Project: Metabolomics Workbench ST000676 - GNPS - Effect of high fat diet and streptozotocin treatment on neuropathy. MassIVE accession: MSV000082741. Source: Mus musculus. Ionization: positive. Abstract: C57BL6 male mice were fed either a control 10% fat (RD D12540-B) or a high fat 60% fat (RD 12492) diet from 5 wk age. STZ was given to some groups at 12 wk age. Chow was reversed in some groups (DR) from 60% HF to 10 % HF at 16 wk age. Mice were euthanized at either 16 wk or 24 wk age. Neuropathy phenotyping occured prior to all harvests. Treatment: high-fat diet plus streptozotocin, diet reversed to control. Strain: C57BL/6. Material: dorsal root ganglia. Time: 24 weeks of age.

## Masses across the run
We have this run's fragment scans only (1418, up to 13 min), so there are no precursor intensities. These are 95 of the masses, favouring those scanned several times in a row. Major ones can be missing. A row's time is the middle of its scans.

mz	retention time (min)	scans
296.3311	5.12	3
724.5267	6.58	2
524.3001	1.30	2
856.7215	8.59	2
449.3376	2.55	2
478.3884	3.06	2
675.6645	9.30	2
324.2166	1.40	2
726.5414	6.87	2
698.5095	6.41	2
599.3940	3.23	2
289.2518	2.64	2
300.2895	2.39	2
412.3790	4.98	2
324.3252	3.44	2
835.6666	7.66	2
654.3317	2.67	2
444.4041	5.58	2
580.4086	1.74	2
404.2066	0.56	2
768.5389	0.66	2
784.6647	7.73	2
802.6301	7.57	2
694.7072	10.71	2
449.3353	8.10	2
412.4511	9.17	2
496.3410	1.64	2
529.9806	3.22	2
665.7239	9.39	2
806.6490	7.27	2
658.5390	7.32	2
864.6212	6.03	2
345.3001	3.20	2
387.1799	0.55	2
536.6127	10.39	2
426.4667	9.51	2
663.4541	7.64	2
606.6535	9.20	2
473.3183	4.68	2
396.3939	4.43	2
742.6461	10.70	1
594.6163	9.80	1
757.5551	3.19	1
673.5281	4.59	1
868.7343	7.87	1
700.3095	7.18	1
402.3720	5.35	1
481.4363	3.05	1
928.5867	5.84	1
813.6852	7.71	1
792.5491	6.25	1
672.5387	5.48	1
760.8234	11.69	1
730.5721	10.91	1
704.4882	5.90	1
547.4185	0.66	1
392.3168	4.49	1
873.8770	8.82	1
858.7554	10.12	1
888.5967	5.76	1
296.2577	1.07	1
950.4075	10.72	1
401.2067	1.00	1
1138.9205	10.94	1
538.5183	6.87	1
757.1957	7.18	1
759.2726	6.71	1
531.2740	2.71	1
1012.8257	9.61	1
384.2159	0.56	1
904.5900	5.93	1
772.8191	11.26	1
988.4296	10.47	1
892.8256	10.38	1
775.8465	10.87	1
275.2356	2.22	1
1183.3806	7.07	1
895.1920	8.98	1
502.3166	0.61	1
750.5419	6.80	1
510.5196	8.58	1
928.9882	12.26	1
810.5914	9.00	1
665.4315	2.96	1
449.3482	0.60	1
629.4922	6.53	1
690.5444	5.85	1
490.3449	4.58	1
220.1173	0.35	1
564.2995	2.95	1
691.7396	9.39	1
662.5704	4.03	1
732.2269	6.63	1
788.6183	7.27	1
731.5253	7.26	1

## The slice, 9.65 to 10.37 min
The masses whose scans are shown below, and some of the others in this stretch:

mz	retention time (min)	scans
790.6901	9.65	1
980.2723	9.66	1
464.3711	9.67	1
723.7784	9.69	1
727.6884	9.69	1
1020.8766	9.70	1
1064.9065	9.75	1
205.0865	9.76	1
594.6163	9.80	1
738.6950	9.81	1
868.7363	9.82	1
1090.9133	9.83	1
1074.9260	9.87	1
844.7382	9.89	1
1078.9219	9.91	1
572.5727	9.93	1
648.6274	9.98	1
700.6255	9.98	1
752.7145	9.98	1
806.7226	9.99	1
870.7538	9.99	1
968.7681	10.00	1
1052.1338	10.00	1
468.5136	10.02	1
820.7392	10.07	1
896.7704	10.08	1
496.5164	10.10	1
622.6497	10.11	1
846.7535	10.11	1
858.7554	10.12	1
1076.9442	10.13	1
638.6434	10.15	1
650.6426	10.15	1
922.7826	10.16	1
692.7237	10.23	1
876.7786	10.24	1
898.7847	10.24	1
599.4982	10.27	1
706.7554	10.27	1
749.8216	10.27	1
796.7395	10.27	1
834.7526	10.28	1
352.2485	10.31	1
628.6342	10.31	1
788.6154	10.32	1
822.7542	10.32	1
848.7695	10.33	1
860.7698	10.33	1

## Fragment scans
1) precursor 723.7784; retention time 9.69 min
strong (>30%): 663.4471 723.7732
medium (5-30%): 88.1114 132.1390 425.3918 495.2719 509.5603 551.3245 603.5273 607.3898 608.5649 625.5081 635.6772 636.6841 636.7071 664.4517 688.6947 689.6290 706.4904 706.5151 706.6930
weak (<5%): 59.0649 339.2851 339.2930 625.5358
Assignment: Small ions: 132.1390 C7H18NO+, 88.1114 C5H14N+.

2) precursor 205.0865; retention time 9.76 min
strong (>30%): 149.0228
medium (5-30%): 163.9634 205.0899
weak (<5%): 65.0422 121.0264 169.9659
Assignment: Likely Monobutyl phthalate, CCCCOC(=O)c1ccccc1C(=O)O or a close isomer (C12H14O4, [M+H-H2O]+).
Peak formulas, by exact mass: 149.0228 = C8H5O3+ loss of C4H8
Candidates for C12H14O4 [M+H-H2O]+, with the chance of each: Monobutyl phthalate, CCCCOC(=O)c1ccccc1C(=O)O: 0.40; none of these: 0.60

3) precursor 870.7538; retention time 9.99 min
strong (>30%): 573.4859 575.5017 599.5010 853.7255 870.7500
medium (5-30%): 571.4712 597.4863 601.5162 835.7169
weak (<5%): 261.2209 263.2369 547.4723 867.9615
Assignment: [M+NH4]+ of TG 52:5, C55H96O6 (rule-based lipid annotation).
Peak formulas, by exact mass: 870.7500 = C55H100NO6+ (precursor); 853.7255 = C55H97O6+ loss of NH3; 835.7169 = C55H95O5+ loss of H2O + NH3; 601.5162 = C39H69O4+; 599.5010 = C39H67O4+; 597.4863 = C39H65O4+; 575.5017 = C37H67O4+; 573.4859 = C37H65O4+; 571.4712 = C37H63O4+; 547.4723 = C35H63O4+; 261.2209 = C18H29O+

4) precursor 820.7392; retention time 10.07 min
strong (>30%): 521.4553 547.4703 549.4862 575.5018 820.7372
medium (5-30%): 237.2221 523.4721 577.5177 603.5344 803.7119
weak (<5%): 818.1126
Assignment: Lipid: TG 48:2 (C51H94O6, [M+NH4]+).
Peak formulas, by exact mass: 820.7372 = C51H98NO6+ (precursor); 803.7119 = C51H95O6+ loss of NH3; 603.5344 = C39H71O4+; 577.5177 = C37H69O4+; 575.5018 = C37H67O4+; 549.4862 = C35H65O4+; 547.4703 = C35H63O4+; 523.4721 = C33H63O4+; 521.4553 = C33H61O4+; 237.2221 = C16H29O+

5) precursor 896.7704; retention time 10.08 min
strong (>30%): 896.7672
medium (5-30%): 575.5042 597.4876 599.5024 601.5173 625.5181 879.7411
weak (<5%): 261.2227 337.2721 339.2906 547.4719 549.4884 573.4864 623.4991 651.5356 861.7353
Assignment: Level 3: TG 54:6 | C57H98O6 | [M+NH4]+.
Peak formulas, by exact mass: 896.7672 = C57H102NO6+ (precursor); 879.7411 = C57H99O6+ loss of NH3; 861.7353 = C57H97O5+ loss of H2O + NH3; 625.5181 = C41H69O4+; 601.5173 = C39H69O4+; 599.5024 = C39H67O4+; 597.4876 = C39H65O4+; 575.5042 = C37H67O4+; 573.4864 = C37H65O4+; 549.4884 = C35H65O4+; 547.4719 = C35H63O4+

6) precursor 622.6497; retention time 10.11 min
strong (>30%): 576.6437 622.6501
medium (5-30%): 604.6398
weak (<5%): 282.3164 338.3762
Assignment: Ion C41H84NO2+, likely [M+H]+ of C41H83NO2; structure open.
Peak formulas, by exact mass: 622.6501 = C41H84NO2+ (precursor); 604.6398 = C41H82NO+ loss of H2O; 576.6437 = C40H82N+ loss of CH2O2; 282.3164 = C19H40N+

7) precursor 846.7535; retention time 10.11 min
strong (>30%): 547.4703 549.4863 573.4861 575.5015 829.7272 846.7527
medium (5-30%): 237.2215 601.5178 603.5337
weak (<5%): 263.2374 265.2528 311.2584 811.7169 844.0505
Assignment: Level 3: TG 50:3 | C53H96O6 | [M+NH4]+.
Peak formulas, by exact mass: 846.7527 = C53H100NO6+ (precursor); 829.7272 = C53H97O6+ loss of NH3; 811.7169 = C53H95O5+ loss of H2O + NH3; 603.5337 = C39H71O4+; 601.5178 = C39H69O4+; 575.5015 = C37H67O4+; 573.4861 = C37H65O4+; 549.4863 = C35H65O4+; 547.4703 = C35H63O4+; 263.2374 = C18H31O+; 237.2215 = C16H29O+

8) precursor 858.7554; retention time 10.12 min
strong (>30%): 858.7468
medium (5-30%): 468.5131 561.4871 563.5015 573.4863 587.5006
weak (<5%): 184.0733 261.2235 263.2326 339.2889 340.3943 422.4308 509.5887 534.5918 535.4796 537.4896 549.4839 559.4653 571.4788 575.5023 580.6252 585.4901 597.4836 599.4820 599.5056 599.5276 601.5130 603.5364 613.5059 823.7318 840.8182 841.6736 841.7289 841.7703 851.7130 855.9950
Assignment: Level 4: C54H100NO6+.
Peak formulas, by exact mass: 858.7468 = C54H100NO6+ (precursor); 841.7289 = C54H97O6+ loss of NH3; 603.5364 = C39H71O4+; 599.5276 = C36H71O6+; 599.5056 = C39H67O4+; 587.5006 = C38H67O4+; 585.4901 = C38H65O4+; 575.5023 = C37H67O4+; 573.4863 = C37H65O4+; 563.5015 = C36H67O4+; 561.4871 = C36H65O4+; 537.4896 = C34H65O4+; 468.5131 = C31H66NO+; 340.3943 = C23H50N+; 339.2889 = C21H39O3+; 261.2235 = C18H29O+

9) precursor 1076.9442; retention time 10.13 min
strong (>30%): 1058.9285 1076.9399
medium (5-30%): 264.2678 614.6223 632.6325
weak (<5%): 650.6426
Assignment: Lipid HexCer 60:3;O3 (C66H125NO9, [M+H]+); chains and positions are not fixed.
Peak formulas, by exact mass: 1076.9399 = C66H126NO9+ (precursor); 1058.9285 = C66H124NO8+ loss of H2O; 632.6325 = C42H82NO2+; 614.6223 = C42H80NO+; 264.2678 = C18H34N+

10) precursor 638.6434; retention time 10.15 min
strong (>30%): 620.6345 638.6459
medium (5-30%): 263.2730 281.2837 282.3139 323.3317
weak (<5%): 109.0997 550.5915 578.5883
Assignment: Ion C41H84NO3+, likely [M+H]+ of C41H83NO3; structure open.
Peak formulas, by exact mass: 638.6459 = C41H84NO3+ (precursor); 620.6345 = C41H82NO2+ loss of H2O; 578.5883 = C38H76NO2+ loss of C3H8O; 550.5915 = C37H76NO+ loss of C4H8O2; 323.3317 = C22H43O+; 281.2837 = C19H37O+; 263.2730 = C19H35+

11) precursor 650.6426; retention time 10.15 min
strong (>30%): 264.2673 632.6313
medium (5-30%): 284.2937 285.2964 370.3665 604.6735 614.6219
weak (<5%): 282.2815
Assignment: ceramide; Cer 18:1;O2/24:0; C42H83NO3; [M+H]+.
Peak formulas, by exact mass: 632.6313 = C42H82NO2+ loss of H2O; 614.6219 = C42H80NO+ loss of 2 H2O; 370.3665 = C23H48NO2+; 284.2937 = C18H38NO+; 282.2815 = C18H36NO+; 264.2673 = C18H34N+

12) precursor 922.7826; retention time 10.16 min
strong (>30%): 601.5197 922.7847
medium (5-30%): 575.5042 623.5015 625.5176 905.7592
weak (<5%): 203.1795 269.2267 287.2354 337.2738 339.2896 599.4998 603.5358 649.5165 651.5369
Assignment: Level 3: TG 56:7 | C59H100O6 | [M+NH4]+.
Peak formulas, by exact mass: 922.7847 = C59H104NO6+ (precursor); 905.7592 = C59H101O6+ loss of NH3; 651.5369 = C43H71O4+; 649.5165 = C43H69O4+; 625.5176 = C41H69O4+; 623.5015 = C41H67O4+; 603.5358 = C39H71O4+; 601.5197 = C39H69O4+; 575.5042 = C37H67O4+; 339.2896 = C21H39O3+; 337.2738 = C21H37O3+; 287.2354 = C20H31O+; 269.2267 = C20H29+

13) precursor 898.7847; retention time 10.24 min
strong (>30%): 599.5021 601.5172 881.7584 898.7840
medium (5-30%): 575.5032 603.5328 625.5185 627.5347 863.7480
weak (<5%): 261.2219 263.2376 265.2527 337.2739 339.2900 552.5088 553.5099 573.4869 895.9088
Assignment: Lipid: TG 54:5 (C57H100O6, [M+NH4]+).
Peak formulas, by exact mass: 898.7840 = C57H104NO6+ (precursor); 881.7584 = C57H101O6+ loss of NH3; 863.7480 = C57H99O5+ loss of H2O + NH3; 627.5347 = C41H71O4+; 625.5185 = C41H69O4+; 603.5328 = C39H71O4+; 601.5172 = C39H69O4+; 599.5021 = C39H67O4+; 575.5032 = C37H67O4+; 339.2900 = C21H39O3+; 263.2376 = C18H31O+; 261.2219 = C18H29O+

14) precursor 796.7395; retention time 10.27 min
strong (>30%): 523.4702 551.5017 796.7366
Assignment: [M+NH4]+ of TG 46:0, C49H94O6 (rule-based lipid annotation).
Peak formulas, by exact mass: 796.7366 = C49H98NO6+ (precursor); 551.5017 = C35H67O4+; 523.4702 = C33H63O4+

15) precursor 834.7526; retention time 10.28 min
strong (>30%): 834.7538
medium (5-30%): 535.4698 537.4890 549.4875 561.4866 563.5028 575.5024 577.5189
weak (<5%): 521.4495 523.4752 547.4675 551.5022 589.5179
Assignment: [M+NH4]+ of TG 49:2, C52H96O6 (rule-based lipid annotation). Sum composition; the individual chains are not resolved.
Peak formulas, by exact mass: 834.7538 = C52H100NO6+ (precursor); 589.5179 = C38H69O4+; 577.5189 = C37H69O4+; 575.5024 = C37H67O4+; 563.5028 = C36H67O4+; 561.4866 = C36H65O4+; 551.5022 = C35H67O4+; 549.4875 = C35H65O4+; 537.4890 = C34H65O4+; 535.4698 = C34H63O4+

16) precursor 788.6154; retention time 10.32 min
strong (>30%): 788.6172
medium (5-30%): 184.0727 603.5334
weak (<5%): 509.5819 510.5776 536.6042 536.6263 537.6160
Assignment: Fragments are those of a phosphatidylcholine. Mass fits PC 36:1, C44H86NO8P, as [M+H]+.
Peak formulas, by exact mass: 788.6172 = C44H87NO8P+ (precursor); 603.5334 = C39H71O4+; 184.0727 = C5H15NO4P+

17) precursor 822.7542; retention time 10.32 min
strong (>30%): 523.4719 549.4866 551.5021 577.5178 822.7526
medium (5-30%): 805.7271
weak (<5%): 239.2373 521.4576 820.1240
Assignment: Level 3: TG 48:1 | C51H96O6 | [M+NH4]+.
Peak formulas, by exact mass: 822.7526 = C51H100NO6+ (precursor); 805.7271 = C51H97O6+ loss of NH3; 577.5178 = C37H69O4+; 551.5021 = C35H67O4+; 549.4866 = C35H65O4+; 523.4719 = C33H63O4+; 239.2373 = C16H31O+

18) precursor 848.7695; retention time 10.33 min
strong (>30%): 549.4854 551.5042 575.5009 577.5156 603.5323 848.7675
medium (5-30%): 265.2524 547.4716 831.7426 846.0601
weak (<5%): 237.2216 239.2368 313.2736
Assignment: triacylglycerol; TG 50:2; C53H98O6; [M+NH4]+.
Peak formulas, by exact mass: 848.7675 = C53H102NO6+ (precursor); 831.7426 = C53H99O6+ loss of NH3; 603.5323 = C39H71O4+; 575.5009 = C37H67O4+; 551.5042 = C35H67O4+; 549.4854 = C35H65O4+; 547.4716 = C35H63O4+; 265.2524 = C18H33O+; 239.2368 = C16H31O+; 237.2216 = C16H29O+

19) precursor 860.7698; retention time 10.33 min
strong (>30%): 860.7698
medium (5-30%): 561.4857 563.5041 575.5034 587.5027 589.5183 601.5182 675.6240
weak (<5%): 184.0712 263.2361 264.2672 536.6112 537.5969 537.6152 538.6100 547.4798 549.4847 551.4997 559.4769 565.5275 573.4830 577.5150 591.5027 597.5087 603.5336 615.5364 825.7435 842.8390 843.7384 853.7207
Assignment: triacylglycerol; TG 51:3; C54H98O6; [M+NH4]+.
Peak formulas, by exact mass: 860.7698 = C54H102NO6+ (precursor); 615.5364 = C40H71O4+; 603.5336 = C39H71O4+; 601.5182 = C39H69O4+; 589.5183 = C38H69O4+; 587.5027 = C38H67O4+; 575.5034 = C37H67O4+; 563.5041 = C36H67O4+; 561.4857 = C36H65O4+; 537.5969 = C37H77O+; 536.6112 = C37H78N+

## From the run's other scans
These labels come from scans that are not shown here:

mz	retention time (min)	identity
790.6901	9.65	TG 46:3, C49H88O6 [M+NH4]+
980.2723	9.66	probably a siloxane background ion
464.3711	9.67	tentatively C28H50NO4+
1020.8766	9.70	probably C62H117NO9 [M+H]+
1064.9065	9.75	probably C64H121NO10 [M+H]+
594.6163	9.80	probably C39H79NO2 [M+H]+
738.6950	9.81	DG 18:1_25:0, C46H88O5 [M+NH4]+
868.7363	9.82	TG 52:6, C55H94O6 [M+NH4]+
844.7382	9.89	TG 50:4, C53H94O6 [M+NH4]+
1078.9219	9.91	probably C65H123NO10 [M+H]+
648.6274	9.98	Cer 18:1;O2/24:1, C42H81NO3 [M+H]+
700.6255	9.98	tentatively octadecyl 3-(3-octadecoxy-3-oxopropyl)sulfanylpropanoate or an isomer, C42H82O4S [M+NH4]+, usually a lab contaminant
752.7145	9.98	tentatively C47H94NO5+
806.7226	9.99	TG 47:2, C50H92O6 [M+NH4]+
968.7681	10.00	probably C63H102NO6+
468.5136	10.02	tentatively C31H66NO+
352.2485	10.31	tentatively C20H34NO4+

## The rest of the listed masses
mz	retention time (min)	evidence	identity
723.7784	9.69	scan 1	unknown
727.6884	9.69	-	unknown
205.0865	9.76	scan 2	likely Monobutyl phthalate or an isomer, C12H14O4 [M+H-H2O]+, usually a lab contaminant
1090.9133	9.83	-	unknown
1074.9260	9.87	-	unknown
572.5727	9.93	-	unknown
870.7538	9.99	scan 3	TG 52:5, C55H96O6 [M+NH4]+
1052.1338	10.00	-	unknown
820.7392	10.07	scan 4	TG 48:2, C51H94O6 [M+NH4]+
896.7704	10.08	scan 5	TG 54:6, C57H98O6 [M+NH4]+
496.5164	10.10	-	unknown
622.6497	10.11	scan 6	probably C41H83NO2 [M+H]+
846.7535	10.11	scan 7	TG 50:3, C53H96O6 [M+NH4]+
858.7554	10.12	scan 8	C54H100NO6+
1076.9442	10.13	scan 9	HexCer 60:3;O3, C66H125NO9 [M+H]+
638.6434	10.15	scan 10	probably C41H83NO3 [M+H]+
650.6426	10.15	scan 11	Cer 18:1;O2/24:0, C42H83NO3 [M+H]+
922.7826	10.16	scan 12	TG 56:7, C59H100O6 [M+NH4]+
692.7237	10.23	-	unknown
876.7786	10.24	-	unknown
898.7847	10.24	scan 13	TG 54:5, C57H100O6 [M+NH4]+
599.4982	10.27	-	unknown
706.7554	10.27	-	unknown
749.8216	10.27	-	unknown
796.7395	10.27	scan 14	TG 46:0, C49H94O6 [M+NH4]+
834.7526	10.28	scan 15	TG 49:2, C52H96O6 [M+NH4]+
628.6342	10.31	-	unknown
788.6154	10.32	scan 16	PC 36:1, C44H86NO8P [M+H]+
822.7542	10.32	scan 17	TG 48:1, C51H96O6 [M+NH4]+
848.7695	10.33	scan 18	TG 50:2, C53H98O6 [M+NH4]+
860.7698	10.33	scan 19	TG 51:3, C54H98O6 [M+NH4]+